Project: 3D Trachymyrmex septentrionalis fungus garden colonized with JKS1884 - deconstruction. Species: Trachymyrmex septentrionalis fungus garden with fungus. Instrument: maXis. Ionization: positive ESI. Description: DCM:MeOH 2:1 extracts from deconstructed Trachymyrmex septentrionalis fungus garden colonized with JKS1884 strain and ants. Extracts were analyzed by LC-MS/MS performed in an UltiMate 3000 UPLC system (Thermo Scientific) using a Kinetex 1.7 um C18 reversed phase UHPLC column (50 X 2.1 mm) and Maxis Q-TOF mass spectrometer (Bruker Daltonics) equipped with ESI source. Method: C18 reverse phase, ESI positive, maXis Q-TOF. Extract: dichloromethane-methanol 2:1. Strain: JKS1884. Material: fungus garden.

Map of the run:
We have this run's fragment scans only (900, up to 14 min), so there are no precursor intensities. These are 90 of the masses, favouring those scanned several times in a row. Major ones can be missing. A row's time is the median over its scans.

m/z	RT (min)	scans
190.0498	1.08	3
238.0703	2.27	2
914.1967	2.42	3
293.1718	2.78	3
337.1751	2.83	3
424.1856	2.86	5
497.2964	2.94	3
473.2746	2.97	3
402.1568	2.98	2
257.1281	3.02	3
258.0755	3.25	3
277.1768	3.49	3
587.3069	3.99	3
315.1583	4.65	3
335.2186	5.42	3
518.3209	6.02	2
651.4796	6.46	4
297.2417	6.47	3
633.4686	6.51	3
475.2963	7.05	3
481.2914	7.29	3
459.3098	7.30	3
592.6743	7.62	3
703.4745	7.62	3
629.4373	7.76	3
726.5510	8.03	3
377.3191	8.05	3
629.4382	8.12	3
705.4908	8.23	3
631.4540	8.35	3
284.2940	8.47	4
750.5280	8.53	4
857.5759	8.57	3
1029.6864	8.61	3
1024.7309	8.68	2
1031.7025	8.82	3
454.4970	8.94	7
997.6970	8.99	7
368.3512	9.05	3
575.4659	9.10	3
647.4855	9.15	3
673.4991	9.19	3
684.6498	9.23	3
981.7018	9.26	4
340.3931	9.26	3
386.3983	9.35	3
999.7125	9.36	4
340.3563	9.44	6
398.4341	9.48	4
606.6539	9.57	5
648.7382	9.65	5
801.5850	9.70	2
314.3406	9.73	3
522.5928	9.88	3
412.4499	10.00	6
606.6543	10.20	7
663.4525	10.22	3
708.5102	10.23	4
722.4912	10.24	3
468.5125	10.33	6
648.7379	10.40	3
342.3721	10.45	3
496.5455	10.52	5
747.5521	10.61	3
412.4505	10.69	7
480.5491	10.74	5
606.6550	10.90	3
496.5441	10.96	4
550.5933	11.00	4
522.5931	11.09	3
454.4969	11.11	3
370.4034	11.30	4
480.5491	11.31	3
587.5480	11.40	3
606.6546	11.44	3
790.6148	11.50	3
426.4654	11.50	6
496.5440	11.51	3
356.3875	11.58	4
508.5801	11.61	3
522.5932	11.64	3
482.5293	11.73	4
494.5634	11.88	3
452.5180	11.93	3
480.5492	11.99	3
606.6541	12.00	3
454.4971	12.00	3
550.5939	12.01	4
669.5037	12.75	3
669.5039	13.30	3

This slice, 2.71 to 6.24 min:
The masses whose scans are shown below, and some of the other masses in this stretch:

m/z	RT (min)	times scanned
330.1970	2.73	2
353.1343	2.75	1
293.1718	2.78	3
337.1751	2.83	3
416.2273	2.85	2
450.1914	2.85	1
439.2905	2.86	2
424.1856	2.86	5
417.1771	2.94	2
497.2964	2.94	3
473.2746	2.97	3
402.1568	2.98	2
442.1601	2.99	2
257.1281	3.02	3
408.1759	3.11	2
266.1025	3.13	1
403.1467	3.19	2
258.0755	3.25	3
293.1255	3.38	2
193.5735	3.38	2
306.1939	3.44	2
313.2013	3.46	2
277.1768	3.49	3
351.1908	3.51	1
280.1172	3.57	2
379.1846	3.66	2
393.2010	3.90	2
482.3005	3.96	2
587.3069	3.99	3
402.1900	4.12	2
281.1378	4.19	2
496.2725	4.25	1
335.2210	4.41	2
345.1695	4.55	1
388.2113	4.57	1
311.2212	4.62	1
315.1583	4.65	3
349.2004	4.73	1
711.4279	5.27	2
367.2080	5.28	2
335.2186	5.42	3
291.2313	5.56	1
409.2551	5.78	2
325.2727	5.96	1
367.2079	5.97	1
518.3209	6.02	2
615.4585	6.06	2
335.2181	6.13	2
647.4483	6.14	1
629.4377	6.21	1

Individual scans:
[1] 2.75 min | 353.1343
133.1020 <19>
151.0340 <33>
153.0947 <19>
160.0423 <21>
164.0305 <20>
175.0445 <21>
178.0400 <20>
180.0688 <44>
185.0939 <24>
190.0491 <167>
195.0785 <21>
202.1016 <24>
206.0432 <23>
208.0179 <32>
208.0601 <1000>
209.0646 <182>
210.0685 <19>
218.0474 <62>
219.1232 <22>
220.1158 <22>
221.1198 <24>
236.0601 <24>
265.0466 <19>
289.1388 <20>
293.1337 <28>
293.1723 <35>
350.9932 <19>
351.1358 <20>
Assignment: Likely formula C16H20N2O7 ([M+H]+, ion C16H21N2O7+). This scan alone may not settle the call. (p = 0.77).
Annotated peaks: 208.0601 = C10H10NO4+

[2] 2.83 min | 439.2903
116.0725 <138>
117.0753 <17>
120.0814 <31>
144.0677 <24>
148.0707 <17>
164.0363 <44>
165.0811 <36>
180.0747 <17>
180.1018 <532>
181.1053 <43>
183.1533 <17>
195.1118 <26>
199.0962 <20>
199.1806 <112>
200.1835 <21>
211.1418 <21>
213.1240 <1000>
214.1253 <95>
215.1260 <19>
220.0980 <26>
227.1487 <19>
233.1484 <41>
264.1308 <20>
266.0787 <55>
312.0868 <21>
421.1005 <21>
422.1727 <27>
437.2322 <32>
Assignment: Likely formula C22H38N4O5 ([M+H]+, ion C22H39N4O5+). (p = 0.90). Class: Polypeptides.
Ranked candidates for C22H38N4O5 [M+H]+: 0.15 CCC(C)C(N)C(=O)NC(CC(C)C)C(=O)N1CCCC1C(=O)N1CCCC1C(=O)O | 0.06 CCC(C)C(NC(=O)C(N)CC(C)C)C(=O)N1CCCC1C(=O)N1CCCC1C(=O)O (in silico) | 0.05 CC(C)CC(N)C(=O)NC(CC(C)C)C(=O)N1CCCC1C(=O)N1CCCC1C(=O)O (in silico) | 0.04 CCC(C)C(N)C(=O)NC(C(=O)N1CCCC1C(=O)N1CCCC1C(=O)O)C(C)CC (in silico) | 0.70 not listed
Annotated peaks: 213.1240 = C10H17N2O3+ | 199.1806 = C11H23N2O+ | 180.1018 = C10H14NO2+

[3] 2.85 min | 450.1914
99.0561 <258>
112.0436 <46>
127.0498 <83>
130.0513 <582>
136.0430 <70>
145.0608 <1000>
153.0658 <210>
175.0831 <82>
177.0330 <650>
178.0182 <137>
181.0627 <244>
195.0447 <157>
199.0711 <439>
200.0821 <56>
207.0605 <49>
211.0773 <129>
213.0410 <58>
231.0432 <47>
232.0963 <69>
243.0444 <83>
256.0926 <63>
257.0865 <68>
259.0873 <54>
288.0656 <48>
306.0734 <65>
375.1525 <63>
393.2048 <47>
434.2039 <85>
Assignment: Likely formula C18H31N3O8S ([M+H]+, ion C18H32N3O8S+). (p = 0.96). Class: Carboxylic acids and derivatives.
Annotated peaks: 288.0656 = C10H14N3O5S+ | 256.0926 = C10H14N3O5+ | 232.0963 = C13H14NO3+ | 211.0773 = C9H13N3OS+• | 207.0605 = C6H11N2O6+ | 200.0821 = C11H10N3O+ | 199.0711 = C8H11N2O4+ | 178.0182 = C5H8NO4S+ | 153.0658 = C7H9N2O2+ | 145.0608 = C5H9N2O3+ | 136.0430 = C4H10NO2S+ | 127.0498 = C5H7N2O2+ | 99.0561 = C4H7N2O+

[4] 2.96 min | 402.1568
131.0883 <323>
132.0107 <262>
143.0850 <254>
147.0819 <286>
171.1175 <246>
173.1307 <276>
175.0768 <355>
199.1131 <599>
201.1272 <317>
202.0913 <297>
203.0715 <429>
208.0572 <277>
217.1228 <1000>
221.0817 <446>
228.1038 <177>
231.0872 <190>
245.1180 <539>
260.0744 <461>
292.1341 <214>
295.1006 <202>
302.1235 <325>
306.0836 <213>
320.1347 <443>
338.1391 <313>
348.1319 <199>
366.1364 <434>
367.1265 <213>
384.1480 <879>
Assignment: Likely formula C18H27NO7S ([M+H]+, ion C18H28NO7S+). (p = 0.90).
Annotated peaks: 384.1480 = C18H26NO6S+ (loss of H2O) | 366.1364 = C18H24NO5S+ (loss of 2 H2O) | 302.1235 = C13H20NO7+ | 295.1006 = C15H19O4S+ | 245.1180 = C15H17O3+ | 231.0872 = C10H15O6+ | 221.0817 = C12H13O4+ | 217.1228 = C14H17O2+ | 203.0715 = C12H11O3+ | 201.1272 = C14H17O+ | 199.1131 = C14H15O+ | 171.1175 = C13H15+ | 143.0850 = C11H11+ | 132.0107 = C4H6NO2S+ | 131.0883 = C7H15S+

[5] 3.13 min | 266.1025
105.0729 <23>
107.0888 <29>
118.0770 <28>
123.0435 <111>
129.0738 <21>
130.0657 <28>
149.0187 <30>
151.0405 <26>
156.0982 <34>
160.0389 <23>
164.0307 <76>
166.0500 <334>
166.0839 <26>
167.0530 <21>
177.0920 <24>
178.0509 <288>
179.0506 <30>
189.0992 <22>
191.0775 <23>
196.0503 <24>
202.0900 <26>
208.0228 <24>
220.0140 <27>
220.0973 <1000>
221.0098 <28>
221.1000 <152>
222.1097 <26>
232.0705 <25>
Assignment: Likely formula C13H15NO5 ([M+H]+, ion C13H16NO5+). (p = 0.97). Class: Carboxylic acids and derivatives.
Ranked candidates for C13H15NO5 [M+H]+: 0.13 CC(C)C(C(=O)O)N1Cc2c(O)cc(O)cc2C1=O (in silico) | 0.05 Meyeroguilline A, O=C(O)CCCCN1Cc2c(O)cc(O)cc2C1=O | 0.04 CCCC(C(=O)O)N1Cc2c(O)cc(O)cc2C1=O (in silico) | 0.78 not listed
Annotated peaks: 220.0973 = C12H14NO3+ (loss of CH2O2) | 178.0509 = C9H8NO3+ (loss of C4H8O2) | 166.0500 = C8H8NO3+ | 123.0435 = C7H7O2+

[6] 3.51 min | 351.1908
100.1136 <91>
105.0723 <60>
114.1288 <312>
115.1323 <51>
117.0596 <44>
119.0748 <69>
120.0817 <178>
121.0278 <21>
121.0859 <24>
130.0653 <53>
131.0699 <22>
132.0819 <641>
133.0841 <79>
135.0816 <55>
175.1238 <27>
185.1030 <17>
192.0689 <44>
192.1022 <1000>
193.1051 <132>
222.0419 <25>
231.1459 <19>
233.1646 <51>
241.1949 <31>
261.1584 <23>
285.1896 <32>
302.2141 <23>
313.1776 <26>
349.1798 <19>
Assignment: Likely formula C18H26N2O5 ([M+H]+, ion C18H27N2O5+). (p = 0.90). Class: Carboxylic acids and derivatives.
Ranked candidates for C18H26N2O5 [M+H]+: 0.37 CC(C)CC(NC(=O)C(Cc1ccccc1)NCCC(=O)O)C(=O)O | 0.63 not listed
Annotated peaks: 233.1646 = C14H21N2O+ | 192.1022 = C11H14NO2+ | 135.0816 = C9H11O+ | 132.0819 = C9H10N+ | 130.0653 = C9H8N+ | 120.0817 = C8H10N+ | 114.1288 = C7H16N+

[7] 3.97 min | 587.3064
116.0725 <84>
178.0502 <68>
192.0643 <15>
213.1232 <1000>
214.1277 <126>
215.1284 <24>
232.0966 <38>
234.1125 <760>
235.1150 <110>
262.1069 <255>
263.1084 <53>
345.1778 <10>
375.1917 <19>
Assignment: Composition C30H43N4O8+; not identified further. Another ion of the same compound would help confirm this. (p = 0.95).
Annotated peaks: 262.1069 = C14H16NO4+ | 234.1125 = C13H16NO3+ | 213.1232 = C10H17N2O3+ | 178.0502 = C9H8NO3+

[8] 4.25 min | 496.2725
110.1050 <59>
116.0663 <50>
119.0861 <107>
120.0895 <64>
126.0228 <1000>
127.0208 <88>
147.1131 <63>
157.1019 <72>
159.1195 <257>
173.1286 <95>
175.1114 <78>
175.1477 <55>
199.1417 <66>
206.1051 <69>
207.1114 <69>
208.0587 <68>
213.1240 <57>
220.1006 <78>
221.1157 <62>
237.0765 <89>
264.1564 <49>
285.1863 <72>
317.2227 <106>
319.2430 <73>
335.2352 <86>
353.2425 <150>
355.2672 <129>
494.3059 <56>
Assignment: Composition C26H42NO6S+; not identified further. (p = 0.99). Class: Steroids and steroid derivatives.
Ranked candidates for C26H43NO7S [M+H-H2O]+: 0.20 7-oxo-taurodeoxycholate, CC(CCC(=O)NCCS(=O)(=O)O)C1CCC2C3C(=O)CC4CC(O)CCC4(C)C3CC(O)C12C | 0.80 not listed
Annotated peaks: 355.2672 = C21H39O2S+ | 319.2430 = C24H31+ | 285.1863 = C19H25O2+ | 237.0765 = C12H13O5+ | 220.1006 = C9H18NO3S+ | 175.1477 = C13H19+ | 175.1114 = C12H15O+ | 159.1195 = C9H19S+ | 157.1019 = C12H13+ | 127.0208 = C6H7OS+ | 126.0228 = C2H8NO3S+ | 119.0861 = C9H11+

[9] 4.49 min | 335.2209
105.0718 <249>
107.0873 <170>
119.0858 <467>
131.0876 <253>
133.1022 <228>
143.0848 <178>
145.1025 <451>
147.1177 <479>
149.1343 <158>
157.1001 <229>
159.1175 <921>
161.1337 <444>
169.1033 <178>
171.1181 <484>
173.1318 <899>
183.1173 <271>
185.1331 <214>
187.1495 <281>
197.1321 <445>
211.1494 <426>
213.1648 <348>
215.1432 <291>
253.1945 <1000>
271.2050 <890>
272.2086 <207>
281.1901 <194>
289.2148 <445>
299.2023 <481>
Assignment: Likely formula C20H30O4 ([M+H]+, ion C20H31O4+). (p = 0.87).
Annotated peaks: 299.2023 = C20H27O2+ (loss of 2 H2O) | 281.1901 = C20H25O+ (loss of 3 H2O) | 271.2050 = C19H27O+ (loss of CH2O2 + H2O) | 253.1945 = C19H25+ | 215.1432 = C15H19O+ | 213.1648 = C16H21+ | 187.1495 = C14H19+ | 185.1331 = C14H17+ | 183.1173 = C14H15+ | 173.1318 = C13H17+ | 171.1181 = C13H15+ | 161.1337 = C12H17+ | 159.1175 = C12H15+ | 147.1177 = C11H15+ | 143.0848 = C11H11+ | 133.1022 = C10H13+ | 119.0858 = C9H11+

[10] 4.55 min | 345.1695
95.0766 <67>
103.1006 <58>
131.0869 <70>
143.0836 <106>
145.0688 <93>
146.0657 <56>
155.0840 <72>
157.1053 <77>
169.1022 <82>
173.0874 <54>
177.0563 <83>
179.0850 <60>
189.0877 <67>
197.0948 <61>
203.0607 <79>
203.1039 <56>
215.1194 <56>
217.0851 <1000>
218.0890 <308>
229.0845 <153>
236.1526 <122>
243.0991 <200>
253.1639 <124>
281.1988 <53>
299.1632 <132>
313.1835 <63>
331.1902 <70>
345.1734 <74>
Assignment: Composition C20H25O5+; not identified further. (p = 0.98).
Annotated peaks: 345.1734 = C20H25O5+ precursor | 299.1632 = C19H23O3+ (loss of CH2O2) | 217.0851 = C13H13O3+ | 179.0850 = C14H11+ | 169.1022 = C13H13+

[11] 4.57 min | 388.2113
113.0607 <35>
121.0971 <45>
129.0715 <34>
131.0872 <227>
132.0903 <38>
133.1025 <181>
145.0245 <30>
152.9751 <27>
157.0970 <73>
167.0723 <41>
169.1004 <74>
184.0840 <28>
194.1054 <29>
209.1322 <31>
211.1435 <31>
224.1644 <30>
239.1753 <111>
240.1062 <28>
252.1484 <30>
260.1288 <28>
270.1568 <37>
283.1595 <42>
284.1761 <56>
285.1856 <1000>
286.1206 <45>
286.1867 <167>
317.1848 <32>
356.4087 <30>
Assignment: Composition C22H30NO5+; not identified further. (p = 0.95).
Annotated peaks: 285.1856 = C19H25O2+

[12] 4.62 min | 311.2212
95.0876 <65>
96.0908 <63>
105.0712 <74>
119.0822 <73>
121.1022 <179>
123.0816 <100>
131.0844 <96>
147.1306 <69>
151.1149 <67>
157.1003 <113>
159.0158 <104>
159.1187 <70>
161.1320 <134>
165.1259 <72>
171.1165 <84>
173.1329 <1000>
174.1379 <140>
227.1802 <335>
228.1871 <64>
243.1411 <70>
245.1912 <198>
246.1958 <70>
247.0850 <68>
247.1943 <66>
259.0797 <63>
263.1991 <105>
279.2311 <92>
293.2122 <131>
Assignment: Tentative composition C18H31O4+.

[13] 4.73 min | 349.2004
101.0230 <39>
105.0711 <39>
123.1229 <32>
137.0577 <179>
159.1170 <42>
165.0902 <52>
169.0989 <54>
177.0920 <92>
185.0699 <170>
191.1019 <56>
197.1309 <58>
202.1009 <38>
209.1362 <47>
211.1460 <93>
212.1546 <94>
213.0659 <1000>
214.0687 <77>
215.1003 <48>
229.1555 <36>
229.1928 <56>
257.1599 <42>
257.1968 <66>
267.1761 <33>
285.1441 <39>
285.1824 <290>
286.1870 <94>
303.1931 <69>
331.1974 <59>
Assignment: Likely formula C20H28O5 ([M+H]+, ion C20H29O5+). Much of the strong signal is not assigned to this ion.

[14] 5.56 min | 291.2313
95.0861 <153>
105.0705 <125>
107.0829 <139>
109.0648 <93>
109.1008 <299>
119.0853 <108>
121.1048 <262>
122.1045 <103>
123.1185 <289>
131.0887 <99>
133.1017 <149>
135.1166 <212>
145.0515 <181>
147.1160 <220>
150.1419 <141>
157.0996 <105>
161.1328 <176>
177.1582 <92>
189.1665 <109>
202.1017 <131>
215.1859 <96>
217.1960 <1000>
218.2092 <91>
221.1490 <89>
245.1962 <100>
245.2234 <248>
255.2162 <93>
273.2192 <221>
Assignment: Composition C19H31O2+; not identified further. (p = 1.00).
Ranked candidates for C19H30O2 [M+H]+: 0.35 4-Androstenediol, CC12CCC(O)C=C1CCC1C2CCC2(C)C(O)CCC12 | 0.21 androst-5-en-3beta,17beta-diol, CC12CCC(O)CC1=CCC1C2CCC2(C)C(O)CCC12 | 0.08 Cetadiol, CC12CCC3C(CC=C4CC(O)CCC43C)C1CC(O)C2 | 0.36 not listed
Annotated peaks: 217.1960 = C16H25+ (loss of C3H6O2) | 161.1328 = C12H17+ | 135.1166 = C10H15+ | 133.1017 = C10H13+ | 119.0853 = C9H11+ | 109.1008 = C8H13+ | 109.0648 = C7H9O+ | 105.0705 = C8H9+ | 95.0861 = C7H11+

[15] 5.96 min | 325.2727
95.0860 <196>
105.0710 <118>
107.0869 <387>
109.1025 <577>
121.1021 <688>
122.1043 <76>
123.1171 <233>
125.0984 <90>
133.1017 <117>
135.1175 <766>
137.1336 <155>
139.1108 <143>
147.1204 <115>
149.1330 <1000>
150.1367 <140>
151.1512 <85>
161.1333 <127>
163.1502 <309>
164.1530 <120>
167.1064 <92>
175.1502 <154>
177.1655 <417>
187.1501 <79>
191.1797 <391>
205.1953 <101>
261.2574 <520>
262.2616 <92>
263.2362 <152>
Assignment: Likely formula C20H36O3 ([M+H]+, ion C20H37O3+). (p = 0.92).
Annotated peaks: 263.2362 = C18H31O+ (loss of C2H6O2) | 261.2574 = C19H33+ (loss of CH2O2 + H2O) | 205.1953 = C15H25+ | 191.1797 = C14H23+ | 167.1064 = C10H15O2+ | 161.1333 = C12H17+ | 149.1330 = C11H17+ | 137.1336 = C10H17+ | 135.1175 = C10H15+ | 133.1017 = C10H13+ | 123.1171 = C9H15+ | 121.1021 = C9H13+ | 105.0710 = C8H9+ | 95.0860 = C7H11+

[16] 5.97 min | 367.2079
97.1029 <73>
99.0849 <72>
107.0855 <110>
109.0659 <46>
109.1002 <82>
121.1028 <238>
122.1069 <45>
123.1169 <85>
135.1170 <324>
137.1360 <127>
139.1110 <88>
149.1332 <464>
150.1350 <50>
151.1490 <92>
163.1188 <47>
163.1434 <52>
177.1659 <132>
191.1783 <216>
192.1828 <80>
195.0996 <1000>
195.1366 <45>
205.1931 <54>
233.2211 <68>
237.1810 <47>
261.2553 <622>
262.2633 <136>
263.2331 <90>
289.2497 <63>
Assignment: Composition C18H32NaO6+; not identified further. (p = 0.97).
Annotated peaks: 195.1366 = C10H20NaO2+ | 195.0996 = C9H16NaO3+ | 151.1490 = C11H19+ | 149.1332 = C11H17+ | 135.1170 = C10H15+ | 123.1169 = C9H15+ | 109.0659 = C7H9O+ | 107.0855 = C8H11+

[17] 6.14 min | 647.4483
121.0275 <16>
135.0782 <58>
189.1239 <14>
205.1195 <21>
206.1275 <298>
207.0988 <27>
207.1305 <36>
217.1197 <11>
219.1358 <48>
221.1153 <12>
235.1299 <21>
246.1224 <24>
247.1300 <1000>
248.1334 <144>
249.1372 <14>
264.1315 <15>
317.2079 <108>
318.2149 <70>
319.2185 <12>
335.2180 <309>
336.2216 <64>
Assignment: Composition C36H64NaO8+; not identified further. (p = 0.93).
Annotated peaks: 335.2180 = C18H32NaO4+ | 317.2079 = C18H30NaO3+ | 247.1300 = C13H20NaO3+ | 219.1358 = C12H20NaO2+ | 135.0782 = C7H12NaO+

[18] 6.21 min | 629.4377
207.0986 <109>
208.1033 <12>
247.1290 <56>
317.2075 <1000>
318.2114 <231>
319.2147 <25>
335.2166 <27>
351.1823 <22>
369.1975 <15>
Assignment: Composition C36H62NaO7+; not identified further. Another ion of the same compound would help confirm this. (p = 0.90).
Annotated peaks: 317.2075 = C18H30NaO3+ | 207.0986 = C10H16NaO3+

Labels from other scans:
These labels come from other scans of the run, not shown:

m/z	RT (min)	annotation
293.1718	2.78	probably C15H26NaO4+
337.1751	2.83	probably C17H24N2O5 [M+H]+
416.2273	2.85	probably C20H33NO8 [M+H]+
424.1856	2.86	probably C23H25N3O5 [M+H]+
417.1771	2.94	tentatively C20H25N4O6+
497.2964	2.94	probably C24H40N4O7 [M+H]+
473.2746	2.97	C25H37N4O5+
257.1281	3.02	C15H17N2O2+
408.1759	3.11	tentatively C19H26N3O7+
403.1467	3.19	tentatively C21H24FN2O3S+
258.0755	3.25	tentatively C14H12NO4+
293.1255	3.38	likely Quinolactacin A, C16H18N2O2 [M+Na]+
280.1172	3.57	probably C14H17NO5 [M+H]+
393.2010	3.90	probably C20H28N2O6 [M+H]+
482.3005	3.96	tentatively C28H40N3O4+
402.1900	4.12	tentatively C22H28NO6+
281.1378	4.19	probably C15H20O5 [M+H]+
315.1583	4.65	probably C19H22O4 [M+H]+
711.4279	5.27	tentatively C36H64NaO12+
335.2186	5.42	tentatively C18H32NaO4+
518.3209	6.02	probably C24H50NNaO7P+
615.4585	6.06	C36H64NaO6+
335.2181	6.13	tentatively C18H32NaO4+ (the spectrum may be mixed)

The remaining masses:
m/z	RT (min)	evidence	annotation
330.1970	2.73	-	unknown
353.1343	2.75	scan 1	probably C16H20N2O7 [M+H]+
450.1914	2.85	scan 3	probably C18H31N3O8S [M+H]+
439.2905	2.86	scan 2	probably C22H38N4O5 [M+H]+
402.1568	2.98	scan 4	probably C18H27NO7S [M+H]+
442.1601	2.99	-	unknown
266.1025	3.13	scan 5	probably C13H15NO5 [M+H]+
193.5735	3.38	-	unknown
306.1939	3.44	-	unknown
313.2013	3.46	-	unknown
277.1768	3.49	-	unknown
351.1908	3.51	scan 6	probably C18H26N2O5 [M+H]+
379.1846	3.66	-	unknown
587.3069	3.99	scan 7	probably C30H43N4O8+
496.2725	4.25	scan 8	C26H42NO6S+
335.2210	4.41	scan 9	probably C20H30O4 [M+H]+
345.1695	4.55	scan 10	C20H25O5+
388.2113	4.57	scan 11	C22H30NO5+
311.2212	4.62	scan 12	tentatively C18H31O4+
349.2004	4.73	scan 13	probably C20H28O5 [M+H]+ (the spectrum may be mixed)
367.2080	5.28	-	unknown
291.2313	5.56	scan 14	C19H31O2+
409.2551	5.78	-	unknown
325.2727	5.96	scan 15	probably C20H36O3 [M+H]+
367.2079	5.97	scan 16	C18H32NaO6+
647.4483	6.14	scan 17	C36H64NaO8+
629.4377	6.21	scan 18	probably C36H62NaO7+